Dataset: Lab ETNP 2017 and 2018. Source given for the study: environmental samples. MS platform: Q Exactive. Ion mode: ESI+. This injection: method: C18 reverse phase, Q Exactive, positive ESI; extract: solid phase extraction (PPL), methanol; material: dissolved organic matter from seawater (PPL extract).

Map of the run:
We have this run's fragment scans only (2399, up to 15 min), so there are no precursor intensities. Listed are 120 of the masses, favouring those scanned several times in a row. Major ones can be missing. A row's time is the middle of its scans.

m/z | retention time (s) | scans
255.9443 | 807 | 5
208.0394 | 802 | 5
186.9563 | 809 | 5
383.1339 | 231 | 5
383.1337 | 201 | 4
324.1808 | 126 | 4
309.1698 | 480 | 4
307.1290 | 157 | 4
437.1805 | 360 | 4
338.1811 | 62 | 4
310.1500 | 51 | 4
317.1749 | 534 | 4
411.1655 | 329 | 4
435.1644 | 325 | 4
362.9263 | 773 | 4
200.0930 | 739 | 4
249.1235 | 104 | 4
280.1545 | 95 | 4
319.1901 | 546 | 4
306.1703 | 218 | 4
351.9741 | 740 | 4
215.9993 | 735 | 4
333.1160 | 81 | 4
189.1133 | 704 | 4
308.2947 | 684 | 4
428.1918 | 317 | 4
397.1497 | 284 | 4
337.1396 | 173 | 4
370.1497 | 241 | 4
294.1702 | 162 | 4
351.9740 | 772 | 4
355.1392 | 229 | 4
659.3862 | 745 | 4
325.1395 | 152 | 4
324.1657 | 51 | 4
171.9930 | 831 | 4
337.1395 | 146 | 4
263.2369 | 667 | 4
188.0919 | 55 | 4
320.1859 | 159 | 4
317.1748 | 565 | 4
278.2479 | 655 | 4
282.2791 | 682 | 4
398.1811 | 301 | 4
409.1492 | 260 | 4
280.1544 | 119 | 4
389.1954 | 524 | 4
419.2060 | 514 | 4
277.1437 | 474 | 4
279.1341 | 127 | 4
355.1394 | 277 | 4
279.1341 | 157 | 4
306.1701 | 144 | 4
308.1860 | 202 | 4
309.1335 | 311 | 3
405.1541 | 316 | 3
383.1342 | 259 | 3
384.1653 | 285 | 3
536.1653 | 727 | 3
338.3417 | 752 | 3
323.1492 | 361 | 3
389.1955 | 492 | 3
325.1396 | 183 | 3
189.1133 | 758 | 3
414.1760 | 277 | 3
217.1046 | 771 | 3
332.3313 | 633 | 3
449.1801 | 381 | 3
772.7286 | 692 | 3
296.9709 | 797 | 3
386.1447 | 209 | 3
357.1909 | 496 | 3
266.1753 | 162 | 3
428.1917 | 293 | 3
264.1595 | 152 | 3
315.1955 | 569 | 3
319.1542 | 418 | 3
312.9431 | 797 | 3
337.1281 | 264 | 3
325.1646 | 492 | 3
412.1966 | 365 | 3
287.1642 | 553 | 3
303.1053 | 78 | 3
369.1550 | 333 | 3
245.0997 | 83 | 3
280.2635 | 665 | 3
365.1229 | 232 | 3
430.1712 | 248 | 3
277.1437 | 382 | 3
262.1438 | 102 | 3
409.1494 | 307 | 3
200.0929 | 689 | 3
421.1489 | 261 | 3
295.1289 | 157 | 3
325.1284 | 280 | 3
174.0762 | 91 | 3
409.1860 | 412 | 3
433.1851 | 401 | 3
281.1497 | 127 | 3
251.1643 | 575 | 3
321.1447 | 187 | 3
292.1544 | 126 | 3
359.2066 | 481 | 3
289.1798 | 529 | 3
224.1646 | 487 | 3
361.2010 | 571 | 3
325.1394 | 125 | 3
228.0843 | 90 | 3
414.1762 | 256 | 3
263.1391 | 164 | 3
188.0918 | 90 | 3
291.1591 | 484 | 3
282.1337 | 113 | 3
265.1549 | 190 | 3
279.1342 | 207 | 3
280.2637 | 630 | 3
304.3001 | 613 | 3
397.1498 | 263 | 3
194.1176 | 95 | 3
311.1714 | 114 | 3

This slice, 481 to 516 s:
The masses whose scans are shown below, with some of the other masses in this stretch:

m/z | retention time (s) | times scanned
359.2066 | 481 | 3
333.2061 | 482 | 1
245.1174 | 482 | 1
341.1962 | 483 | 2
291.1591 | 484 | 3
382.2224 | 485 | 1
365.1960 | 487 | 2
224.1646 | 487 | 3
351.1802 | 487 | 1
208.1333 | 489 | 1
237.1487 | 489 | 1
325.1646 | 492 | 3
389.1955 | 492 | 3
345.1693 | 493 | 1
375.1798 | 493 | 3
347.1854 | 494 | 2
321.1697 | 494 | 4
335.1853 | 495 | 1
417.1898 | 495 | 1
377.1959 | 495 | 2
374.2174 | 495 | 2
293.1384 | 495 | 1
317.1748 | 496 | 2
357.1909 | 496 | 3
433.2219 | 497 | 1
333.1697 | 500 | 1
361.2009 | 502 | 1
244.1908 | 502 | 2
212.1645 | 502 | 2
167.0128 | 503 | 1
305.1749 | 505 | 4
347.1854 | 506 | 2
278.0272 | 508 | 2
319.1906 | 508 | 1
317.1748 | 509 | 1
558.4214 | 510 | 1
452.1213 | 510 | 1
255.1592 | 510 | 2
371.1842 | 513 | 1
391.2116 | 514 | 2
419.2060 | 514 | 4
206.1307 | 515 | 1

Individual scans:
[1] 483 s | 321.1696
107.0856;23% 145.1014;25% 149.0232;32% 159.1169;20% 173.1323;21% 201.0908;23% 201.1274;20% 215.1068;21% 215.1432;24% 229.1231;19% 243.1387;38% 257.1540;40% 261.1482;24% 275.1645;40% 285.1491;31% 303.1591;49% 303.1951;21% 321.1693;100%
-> C18H25O5+; most likely C18H24O5 as [M+H]+. No structure assigned.
Peaks:
107.0856 = C8H11+
145.1014 = C11H13+
149.0232 = C8H5O3+
159.1169 = C12H15+
173.1323 = C13H17+
201.0908 = C13H13O2+
201.1274 = C14H17O+
215.1068 = C14H15O2+
215.1432 = C15H19O+
229.1231 = C15H17O2+
243.1387 = C16H19O2+
257.1540 = C17H21O2+
261.1482 = C16H21O3+
275.1645 = C17H23O3+
285.1491 = C18H21O3+
303.1591 = C18H23O4+
321.1693 = C18H25O5+ (precursor)

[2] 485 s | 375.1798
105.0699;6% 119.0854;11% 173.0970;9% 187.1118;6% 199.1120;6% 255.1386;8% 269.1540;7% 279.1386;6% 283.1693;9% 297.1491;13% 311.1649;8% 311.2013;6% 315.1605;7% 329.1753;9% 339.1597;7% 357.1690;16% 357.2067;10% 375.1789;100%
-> Ion formula C21H27O6+; adduct and structure open.
Peaks:
105.0699 = C8H9+
119.0854 = C9H11+
173.0970 = C12H13O+
187.1118 = C13H15O+
199.1120 = C14H15O+
255.1386 = C17H19O2+
269.1540 = C18H21O2+
279.1386 = C19H19O2+
283.1693 = C19H23O2+
297.1491 = C19H21O3+
311.1649 = C20H23O3+
315.1605 = C19H23O4+
329.1753 = C20H25O4+
339.1597 = C21H23O4+
357.1690 = C21H25O5+
375.1789 = C21H27O6+ (precursor)

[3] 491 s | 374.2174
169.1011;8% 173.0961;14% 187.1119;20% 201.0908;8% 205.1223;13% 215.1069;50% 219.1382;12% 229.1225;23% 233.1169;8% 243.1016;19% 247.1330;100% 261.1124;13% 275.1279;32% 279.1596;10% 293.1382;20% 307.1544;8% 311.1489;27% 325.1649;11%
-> C18H32NO7+; most likely C18H28O7 as [M+NH4]+. No structure assigned.
Peaks:
169.1011 = C13H13+
173.0961 = C12H13O+
187.1119 = C13H15O+
201.0908 = C13H13O2+
205.1223 = C13H17O2+
229.1225 = C15H17O2+
243.1016 = C15H15O3+
247.1330 = C15H19O3+
261.1124 = C15H17O4+
275.1279 = C16H19O4+
279.1596 = C16H23O4+
293.1382 = C16H21O5+
307.1544 = C17H23O5+
311.1489 = C16H23O6+
325.1649 = C17H25O6+

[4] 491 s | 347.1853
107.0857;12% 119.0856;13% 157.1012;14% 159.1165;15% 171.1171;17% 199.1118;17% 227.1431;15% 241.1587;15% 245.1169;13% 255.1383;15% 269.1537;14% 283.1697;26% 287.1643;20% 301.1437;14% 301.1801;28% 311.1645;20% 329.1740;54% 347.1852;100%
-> Ion formula C20H27O5+; adduct and structure open.
Peaks:
107.0857 = C8H11+
119.0856 = C9H11+
157.1012 = C12H13+
159.1165 = C12H15+
171.1171 = C13H15+
199.1118 = C14H15O+
227.1431 = C16H19O+
241.1587 = C17H21O+
245.1169 = C15H17O3+
255.1383 = C17H19O2+
269.1537 = C18H21O2+
283.1697 = C19H23O2+
287.1643 = C18H23O3+
301.1437 = C18H21O4+
301.1801 = C19H25O3+
311.1645 = C20H23O3+
329.1740 = C20H25O4+
347.1852 = C20H27O5+ (precursor)

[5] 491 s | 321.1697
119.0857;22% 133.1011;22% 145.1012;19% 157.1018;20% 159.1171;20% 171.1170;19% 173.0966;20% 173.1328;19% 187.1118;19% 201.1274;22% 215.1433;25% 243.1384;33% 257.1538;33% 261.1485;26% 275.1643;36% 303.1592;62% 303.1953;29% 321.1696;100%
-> C18H25O5+; most likely C18H24O5 as [M+H]+. No structure assigned.
Peaks:
119.0857 = C9H11+
133.1011 = C10H13+
145.1012 = C11H13+
157.1018 = C12H13+
159.1171 = C12H15+
171.1170 = C13H15+
173.0966 = C12H13O+
173.1328 = C13H17+
187.1118 = C13H15O+
201.1274 = C14H17O+
215.1433 = C15H19O+
243.1384 = C16H19O2+
257.1538 = C17H21O2+
261.1485 = C16H21O3+
275.1643 = C17H23O3+
303.1592 = C18H23O4+
321.1696 = C18H25O5+ (precursor)

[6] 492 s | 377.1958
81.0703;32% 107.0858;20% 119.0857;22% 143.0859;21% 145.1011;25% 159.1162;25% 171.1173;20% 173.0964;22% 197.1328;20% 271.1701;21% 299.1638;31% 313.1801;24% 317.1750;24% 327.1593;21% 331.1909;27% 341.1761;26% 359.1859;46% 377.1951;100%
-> Ion formula C21H29O6+; adduct and structure open.
Peaks:
81.0703 = C6H9+
107.0858 = C8H11+
119.0857 = C9H11+
143.0859 = C11H11+
145.1011 = C11H13+
159.1162 = C12H15+
171.1173 = C13H15+
173.0964 = C12H13O+
197.1328 = C15H17+
271.1701 = C18H23O2+
299.1638 = C19H23O3+
313.1801 = C20H25O3+
317.1750 = C19H25O4+
327.1593 = C20H23O4+
331.1909 = C20H27O4+
341.1761 = C21H25O4+
359.1859 = C21H27O5+
377.1951 = C21H29O6+ (precursor)

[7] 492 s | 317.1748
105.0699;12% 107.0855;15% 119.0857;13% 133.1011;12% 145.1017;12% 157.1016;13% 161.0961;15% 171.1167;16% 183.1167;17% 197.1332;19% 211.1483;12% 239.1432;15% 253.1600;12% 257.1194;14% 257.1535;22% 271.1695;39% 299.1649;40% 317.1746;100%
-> Ion formula C19H25O4+; adduct and structure open.
Peaks:
105.0699 = C8H9+
107.0855 = C8H11+
119.0857 = C9H11+
133.1011 = C10H13+
145.1017 = C11H13+
157.1016 = C12H13+
161.0961 = C11H13O+
171.1167 = C13H15+
183.1167 = C14H15+
197.1332 = C15H17+
211.1483 = C16H19+
239.1432 = C17H19O+
257.1535 = C17H21O2+
271.1695 = C18H23O2+
299.1649 = C19H23O3+
317.1746 = C19H25O4+ (precursor)

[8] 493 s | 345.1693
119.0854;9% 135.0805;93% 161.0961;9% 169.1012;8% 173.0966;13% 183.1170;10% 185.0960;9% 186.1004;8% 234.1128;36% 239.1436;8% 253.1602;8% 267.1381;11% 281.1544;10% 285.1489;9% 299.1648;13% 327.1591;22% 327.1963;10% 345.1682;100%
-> Ion formula C20H25O5+; adduct and structure open.
Peaks:
119.0854 = C9H11+
135.0805 = C9H11O+
161.0961 = C11H13O+
169.1012 = C13H13+
173.0966 = C12H13O+
183.1170 = C14H15+
185.0960 = C13H13O+
239.1436 = C17H19O+
267.1381 = C18H19O2+
281.1544 = C19H21O2+
285.1489 = C18H21O3+
299.1648 = C19H23O3+
327.1591 = C20H23O4+
345.1682 = C20H25O5+ (precursor)

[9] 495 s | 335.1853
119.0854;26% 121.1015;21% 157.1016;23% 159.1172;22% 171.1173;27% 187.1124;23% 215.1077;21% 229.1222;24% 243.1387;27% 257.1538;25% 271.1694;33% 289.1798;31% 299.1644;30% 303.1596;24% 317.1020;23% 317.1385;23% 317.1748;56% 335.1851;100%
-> Ion formula C19H27O5+; adduct and structure open.
Peaks:
119.0854 = C9H11+
121.1015 = C9H13+
157.1016 = C12H13+
159.1172 = C12H15+
171.1173 = C13H15+
187.1124 = C13H15O+
215.1077 = C14H15O2+
229.1222 = C15H17O2+
243.1387 = C16H19O2+
257.1538 = C17H21O2+
271.1694 = C18H23O2+
289.1798 = C18H25O3+
299.1644 = C19H23O3+
303.1596 = C18H23O4+
317.1748 = C19H25O4+
335.1851 = C19H27O5+ (precursor)

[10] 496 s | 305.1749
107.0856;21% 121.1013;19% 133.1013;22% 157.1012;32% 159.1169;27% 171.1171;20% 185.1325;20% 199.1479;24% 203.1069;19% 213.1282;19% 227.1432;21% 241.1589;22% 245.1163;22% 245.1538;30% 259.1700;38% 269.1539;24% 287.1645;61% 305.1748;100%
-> Ion formula C18H25O4+; adduct and structure open.
Peaks:
107.0856 = C8H11+
121.1013 = C9H13+
133.1013 = C10H13+
157.1012 = C12H13+
159.1169 = C12H15+
171.1171 = C13H15+
185.1325 = C14H17+
199.1479 = C15H19+
203.1069 = C13H15O2+
213.1282 = C15H17O+
227.1432 = C16H19O+
241.1589 = C17H21O+
245.1538 = C16H21O2+
259.1700 = C17H23O2+
269.1539 = C18H21O2+
287.1645 = C18H23O3+
305.1748 = C18H25O4+ (precursor)

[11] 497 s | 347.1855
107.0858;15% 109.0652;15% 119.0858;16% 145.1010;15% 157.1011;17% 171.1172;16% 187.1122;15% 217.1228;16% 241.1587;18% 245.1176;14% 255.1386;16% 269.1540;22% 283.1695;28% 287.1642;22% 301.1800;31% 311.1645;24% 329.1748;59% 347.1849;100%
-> Ion formula C20H27O5+; adduct and structure open.
Peaks:
107.0858 = C8H11+
109.0652 = C7H9O+
119.0858 = C9H11+
145.1010 = C11H13+
157.1011 = C12H13+
171.1172 = C13H15+
187.1122 = C13H15O+
217.1228 = C14H17O2+
241.1587 = C17H21O+
245.1176 = C15H17O3+
255.1386 = C17H19O2+
269.1540 = C18H21O2+
283.1695 = C19H23O2+
287.1642 = C18H23O3+
301.1800 = C19H25O3+
311.1645 = C20H23O3+
329.1748 = C20H25O4+
347.1849 = C20H27O5+ (precursor)

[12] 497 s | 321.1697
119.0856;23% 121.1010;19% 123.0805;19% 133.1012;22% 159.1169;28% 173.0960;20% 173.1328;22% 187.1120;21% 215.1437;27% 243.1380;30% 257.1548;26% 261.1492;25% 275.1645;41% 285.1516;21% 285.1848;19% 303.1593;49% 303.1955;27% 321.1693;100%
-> C18H25O5+; most likely C18H24O5 as [M+H]+. No structure assigned.
Peaks:
119.0856 = C9H11+
121.1010 = C9H13+
123.0805 = C8H11O+
133.1012 = C10H13+
159.1169 = C12H15+
173.0960 = C12H13O+
173.1328 = C13H17+
187.1120 = C13H15O+
215.1437 = C15H19O+
243.1380 = C16H19O2+
257.1548 = C17H21O2+
261.1492 = C16H21O3+
275.1645 = C17H23O3+
303.1593 = C18H23O4+
321.1693 = C18H25O5+ (precursor)

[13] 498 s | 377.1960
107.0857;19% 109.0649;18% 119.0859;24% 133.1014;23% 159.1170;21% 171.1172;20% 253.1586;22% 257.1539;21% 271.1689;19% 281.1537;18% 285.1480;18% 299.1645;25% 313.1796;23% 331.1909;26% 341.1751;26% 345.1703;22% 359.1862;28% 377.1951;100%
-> Ion formula C21H29O6+; adduct and structure open. Likely class: Prenol lipids.
Peaks:
107.0857 = C8H11+
109.0649 = C7H9O+
119.0859 = C9H11+
133.1014 = C10H13+
159.1170 = C12H15+
171.1172 = C13H15+
253.1586 = C18H21O+
257.1539 = C17H21O2+
271.1689 = C18H23O2+
281.1537 = C19H21O2+
285.1480 = C18H21O3+
299.1645 = C19H23O3+
313.1796 = C20H25O3+
331.1909 = C20H27O4+
341.1751 = C21H25O4+
345.1703 = C20H25O5+
359.1862 = C21H27O5+
377.1951 = C21H29O6+ (precursor)

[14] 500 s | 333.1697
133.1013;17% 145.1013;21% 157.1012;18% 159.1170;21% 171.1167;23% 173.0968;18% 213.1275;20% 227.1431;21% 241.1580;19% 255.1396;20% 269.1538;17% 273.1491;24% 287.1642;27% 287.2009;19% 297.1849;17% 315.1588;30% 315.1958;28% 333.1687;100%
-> Ion formula C19H25O5+; adduct and structure open.
Peaks:
133.1013 = C10H13+
145.1013 = C11H13+
157.1012 = C12H13+
159.1170 = C12H15+
171.1167 = C13H15+
173.0968 = C12H13O+
213.1275 = C15H17O+
227.1431 = C16H19O+
241.1580 = C17H21O+
269.1538 = C18H21O2+
273.1491 = C17H21O3+
287.1642 = C18H23O3+
315.1588 = C19H23O4+
333.1687 = C19H25O5+ (precursor)

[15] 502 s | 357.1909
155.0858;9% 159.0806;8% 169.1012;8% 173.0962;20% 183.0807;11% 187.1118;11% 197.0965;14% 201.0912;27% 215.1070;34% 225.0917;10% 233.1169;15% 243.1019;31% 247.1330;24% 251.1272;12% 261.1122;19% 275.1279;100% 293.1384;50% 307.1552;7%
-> Appears at about the same time as scan 3, and the two masses fit one molecule, C18H28O7, as [M+NH4]+ there and [M+H]+ here. That would make the ion C18H29O7+.
Peaks:
155.0858 = C12H11+
159.0806 = C11H11O+
169.1012 = C13H13+
173.0962 = C12H13O+
183.0807 = C13H11O+
187.1118 = C13H15O+
225.0917 = C15H13O2+
243.1019 = C15H15O3+
247.1330 = C15H19O3+
251.1272 = C14H19O4+
261.1122 = C15H17O4+
275.1279 = C16H19O4+
293.1384 = C16H21O5+
307.1552 = C17H23O5+

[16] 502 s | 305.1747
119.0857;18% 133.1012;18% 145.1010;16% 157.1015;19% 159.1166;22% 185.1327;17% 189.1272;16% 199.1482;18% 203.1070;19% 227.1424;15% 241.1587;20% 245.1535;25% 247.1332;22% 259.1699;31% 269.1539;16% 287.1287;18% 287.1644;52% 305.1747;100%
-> Ion formula C18H25O4+; adduct and structure open.
Peaks:
119.0857 = C9H11+
133.1012 = C10H13+
145.1010 = C11H13+
157.1015 = C12H13+
159.1166 = C12H15+
185.1327 = C14H17+
189.1272 = C13H17O+
199.1482 = C15H19+
203.1070 = C13H15O2+
227.1424 = C16H19O+
241.1587 = C17H21O+
245.1535 = C16H21O2+
247.1332 = C15H19O3+
259.1699 = C17H23O2+
269.1539 = C18H21O2+
287.1644 = C18H23O3+
305.1747 = C18H25O4+ (precursor)

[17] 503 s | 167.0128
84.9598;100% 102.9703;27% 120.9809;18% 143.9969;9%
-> Likely inorganic or metal-containing ion.

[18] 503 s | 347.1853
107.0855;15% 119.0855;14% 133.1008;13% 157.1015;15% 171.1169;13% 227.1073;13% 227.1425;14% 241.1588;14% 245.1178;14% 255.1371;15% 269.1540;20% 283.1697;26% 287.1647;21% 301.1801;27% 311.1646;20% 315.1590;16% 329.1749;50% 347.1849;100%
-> Ion formula C20H27O5+; adduct and structure open.
Peaks:
107.0855 = C8H11+
119.0855 = C9H11+
133.1008 = C10H13+
157.1015 = C12H13+
171.1169 = C13H15+
227.1073 = C15H15O2+
227.1425 = C16H19O+
241.1588 = C17H21O+
245.1178 = C15H17O3+
269.1540 = C18H21O2+
283.1697 = C19H23O2+
287.1647 = C18H23O3+
301.1801 = C19H25O3+
311.1646 = C20H23O3+
315.1590 = C19H23O4+
329.1749 = C20H25O4+
347.1849 = C20H27O5+ (precursor)

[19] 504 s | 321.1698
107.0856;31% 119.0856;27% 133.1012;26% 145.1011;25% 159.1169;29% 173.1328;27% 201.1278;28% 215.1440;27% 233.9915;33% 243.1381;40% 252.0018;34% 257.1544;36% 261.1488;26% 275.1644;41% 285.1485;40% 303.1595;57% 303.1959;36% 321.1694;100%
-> C18H25O5+; most likely C18H24O5 as [M+H]+. No structure assigned.
Peaks:
107.0856 = C8H11+
119.0856 = C9H11+
133.1012 = C10H13+
145.1011 = C11H13+
159.1169 = C12H15+
173.1328 = C13H17+
201.1278 = C14H17O+
215.1440 = C15H19O+
243.1381 = C16H19O2+
257.1544 = C17H21O2+
261.1488 = C16H21O3+
275.1644 = C17H23O3+
285.1485 = C18H21O3+
303.1595 = C18H23O4+
321.1694 = C18H25O5+ (precursor)

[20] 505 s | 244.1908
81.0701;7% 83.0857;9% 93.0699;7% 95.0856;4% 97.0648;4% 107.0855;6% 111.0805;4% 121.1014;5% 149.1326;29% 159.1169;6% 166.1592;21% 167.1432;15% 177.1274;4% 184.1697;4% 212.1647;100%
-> C13H26NO3+; most likely C13H25NO3 as [M+H]+. No structure assigned. Likely class: Fatty Acyls.
Peaks:
81.0701 = C6H9+
83.0857 = C6H11+
93.0699 = C7H9+
95.0856 = C7H11+
97.0648 = C6H9O+
107.0855 = C8H11+
111.0805 = C7H11O+
121.1014 = C9H13+
149.1326 = C11H17+
159.1169 = C12H15+
166.1592 = C11H20N+
167.1432 = C11H19O+
177.1274 = C12H17O+
184.1697 = C11H22NO+
212.1647 = C12H22NO2+

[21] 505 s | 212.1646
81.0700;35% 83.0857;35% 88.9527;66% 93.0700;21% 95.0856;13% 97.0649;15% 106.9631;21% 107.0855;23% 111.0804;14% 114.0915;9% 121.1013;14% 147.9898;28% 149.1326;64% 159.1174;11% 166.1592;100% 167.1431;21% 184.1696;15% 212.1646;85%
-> Ion formula C12H22NO2+; adduct and structure open.
Candidates, with the chance of each:
16% azacyclotridecane-2,13-dione, O=C1CCCCCCCCCCC(=O)N1 as [M+H]+
9% 12-amino-12-oxododecanoic acid, NC(=O)CCCCCCCCCCC(=O)O as [M+H-H2O]+ (in silico)
75% something else
Peaks:
81.0700 = C6H9+
83.0857 = C6H11+
93.0700 = C7H9+
95.0856 = C7H11+
97.0649 = C6H9O+
107.0855 = C8H11+
111.0804 = C7H11O+
114.0915 = C6H12NO+
121.1013 = C9H13+
149.1326 = C11H17+
159.1174 = C12H15+
166.1592 = C11H20N+
167.1431 = C11H19O+
184.1696 = C11H22NO+
212.1646 = C12H22NO2+ (precursor)

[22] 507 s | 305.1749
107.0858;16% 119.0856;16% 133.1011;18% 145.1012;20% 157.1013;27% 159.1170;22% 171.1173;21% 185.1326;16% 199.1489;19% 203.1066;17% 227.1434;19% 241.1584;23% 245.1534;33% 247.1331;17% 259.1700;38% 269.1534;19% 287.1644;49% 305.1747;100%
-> Ion formula C18H25O4+; adduct and structure open.
Peaks:
107.0858 = C8H11+
119.0856 = C9H11+
133.1011 = C10H13+
145.1012 = C11H13+
157.1013 = C12H13+
159.1170 = C12H15+
171.1173 = C13H15+
185.1326 = C14H17+
199.1489 = C15H19+
203.1066 = C13H15O2+
227.1434 = C16H19O+
241.1584 = C17H21O+
245.1534 = C16H21O2+
247.1331 = C15H19O3+
259.1700 = C17H23O2+
269.1534 = C18H21O2+
287.1644 = C18H23O3+
305.1747 = C18H25O4+ (precursor)

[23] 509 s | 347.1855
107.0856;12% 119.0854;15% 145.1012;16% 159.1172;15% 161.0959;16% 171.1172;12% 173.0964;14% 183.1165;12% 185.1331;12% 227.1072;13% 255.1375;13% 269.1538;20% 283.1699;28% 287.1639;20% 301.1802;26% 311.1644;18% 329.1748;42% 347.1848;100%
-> Ion formula C20H27O5+; adduct and structure open.
Peaks:
107.0856 = C8H11+
119.0854 = C9H11+
145.1012 = C11H13+
159.1172 = C12H15+
161.0959 = C11H13O+
171.1172 = C13H15+
173.0964 = C12H13O+
183.1165 = C14H15+
185.1331 = C14H17+
227.1072 = C15H15O2+
255.1375 = C17H19O2+
269.1538 = C18H21O2+
283.1699 = C19H23O2+
287.1639 = C18H23O3+
301.1802 = C19H25O3+
311.1644 = C20H23O3+
329.1748 = C20H25O4+
347.1848 = C20H27O5+ (precursor)

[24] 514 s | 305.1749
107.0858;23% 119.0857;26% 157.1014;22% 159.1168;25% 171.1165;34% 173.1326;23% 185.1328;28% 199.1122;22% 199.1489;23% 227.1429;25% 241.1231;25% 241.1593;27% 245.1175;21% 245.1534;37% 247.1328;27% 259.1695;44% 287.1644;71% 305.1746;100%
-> Ion formula C18H25O4+; adduct and structure open.
Peaks:
107.0858 = C8H11+
119.0857 = C9H11+
157.1014 = C12H13+
159.1168 = C12H15+
171.1165 = C13H15+
173.1326 = C13H17+
185.1328 = C14H17+
199.1122 = C14H15O+
199.1489 = C15H19+
227.1429 = C16H19O+
241.1231 = C16H17O2+
241.1593 = C17H21O+
245.1175 = C15H17O3+
245.1534 = C16H21O2+
247.1328 = C15H19O3+
259.1695 = C17H23O2+
287.1644 = C18H23O3+
305.1746 = C18H25O4+ (precursor)

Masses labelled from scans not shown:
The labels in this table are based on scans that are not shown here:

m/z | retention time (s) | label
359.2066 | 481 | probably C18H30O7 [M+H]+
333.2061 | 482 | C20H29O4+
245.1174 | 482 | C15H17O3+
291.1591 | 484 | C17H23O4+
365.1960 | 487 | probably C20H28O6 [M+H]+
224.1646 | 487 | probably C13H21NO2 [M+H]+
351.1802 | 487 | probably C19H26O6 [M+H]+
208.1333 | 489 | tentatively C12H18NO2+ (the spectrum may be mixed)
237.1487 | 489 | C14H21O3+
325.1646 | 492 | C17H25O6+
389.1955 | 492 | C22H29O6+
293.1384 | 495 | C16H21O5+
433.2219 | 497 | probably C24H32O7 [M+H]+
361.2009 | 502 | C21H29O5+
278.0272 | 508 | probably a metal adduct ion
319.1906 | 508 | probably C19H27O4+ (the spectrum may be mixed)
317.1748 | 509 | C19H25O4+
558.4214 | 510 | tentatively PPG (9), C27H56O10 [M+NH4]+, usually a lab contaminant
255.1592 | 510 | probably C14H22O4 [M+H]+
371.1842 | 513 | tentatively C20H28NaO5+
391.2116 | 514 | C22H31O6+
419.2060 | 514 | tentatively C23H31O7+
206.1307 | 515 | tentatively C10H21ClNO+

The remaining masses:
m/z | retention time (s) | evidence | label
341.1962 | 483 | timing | probably [M+H-H2O]+ of the molecule that gives 359.2066 (C18H30O7)
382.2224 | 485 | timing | probably [M+NH4]+ of the molecule that gives 365.1960 (C20H28O6)
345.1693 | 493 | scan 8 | C20H25O5+
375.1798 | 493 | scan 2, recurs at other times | C21H27O6+ (perhaps background, or a peak's tail)
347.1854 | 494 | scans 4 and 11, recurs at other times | C20H27O5+ (perhaps background, or a peak's tail)
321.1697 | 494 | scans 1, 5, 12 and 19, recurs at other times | probably C18H24O5 [M+H]+ (perhaps background, or a peak's tail)
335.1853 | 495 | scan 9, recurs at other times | C19H27O5+ (perhaps background, or a peak's tail)
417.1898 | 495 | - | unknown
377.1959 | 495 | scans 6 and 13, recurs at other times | C21H29O6+ (perhaps background, or a peak's tail)
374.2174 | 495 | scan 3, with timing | probably [M+NH4]+ of the molecule that gives 357.1909 (C18H28O7)
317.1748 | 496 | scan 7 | C19H25O4+
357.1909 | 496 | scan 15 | probably C18H28O7 [M+H]+
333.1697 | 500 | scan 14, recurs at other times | C19H25O5+ (perhaps background, or a peak's tail)
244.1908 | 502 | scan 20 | probably C13H25NO3 [M+H]+
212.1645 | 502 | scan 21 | C12H22NO2+
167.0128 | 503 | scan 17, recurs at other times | probably an inorganic or metal-containing ion (perhaps background, or a peak's tail)
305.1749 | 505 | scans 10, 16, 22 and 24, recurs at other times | C18H25O4+ (perhaps background, or a peak's tail)
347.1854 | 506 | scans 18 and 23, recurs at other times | C20H27O5+ (perhaps background, or a peak's tail)
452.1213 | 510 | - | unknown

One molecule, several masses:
- At 481 s, 2 masses probably come from one molecule, C18H30O7: 359.2066 [M+H]+ and 341.1962 [M+H-H2O]+.
- At 487 s, 2 masses probably come from one molecule, C20H28O6: 365.1960 [M+H]+ and 382.2224 [M+NH4]+.
- At 496 s, 2 masses probably come from one molecule, C18H28O7: 357.1909 [M+H]+ and 374.2174 [M+NH4]+.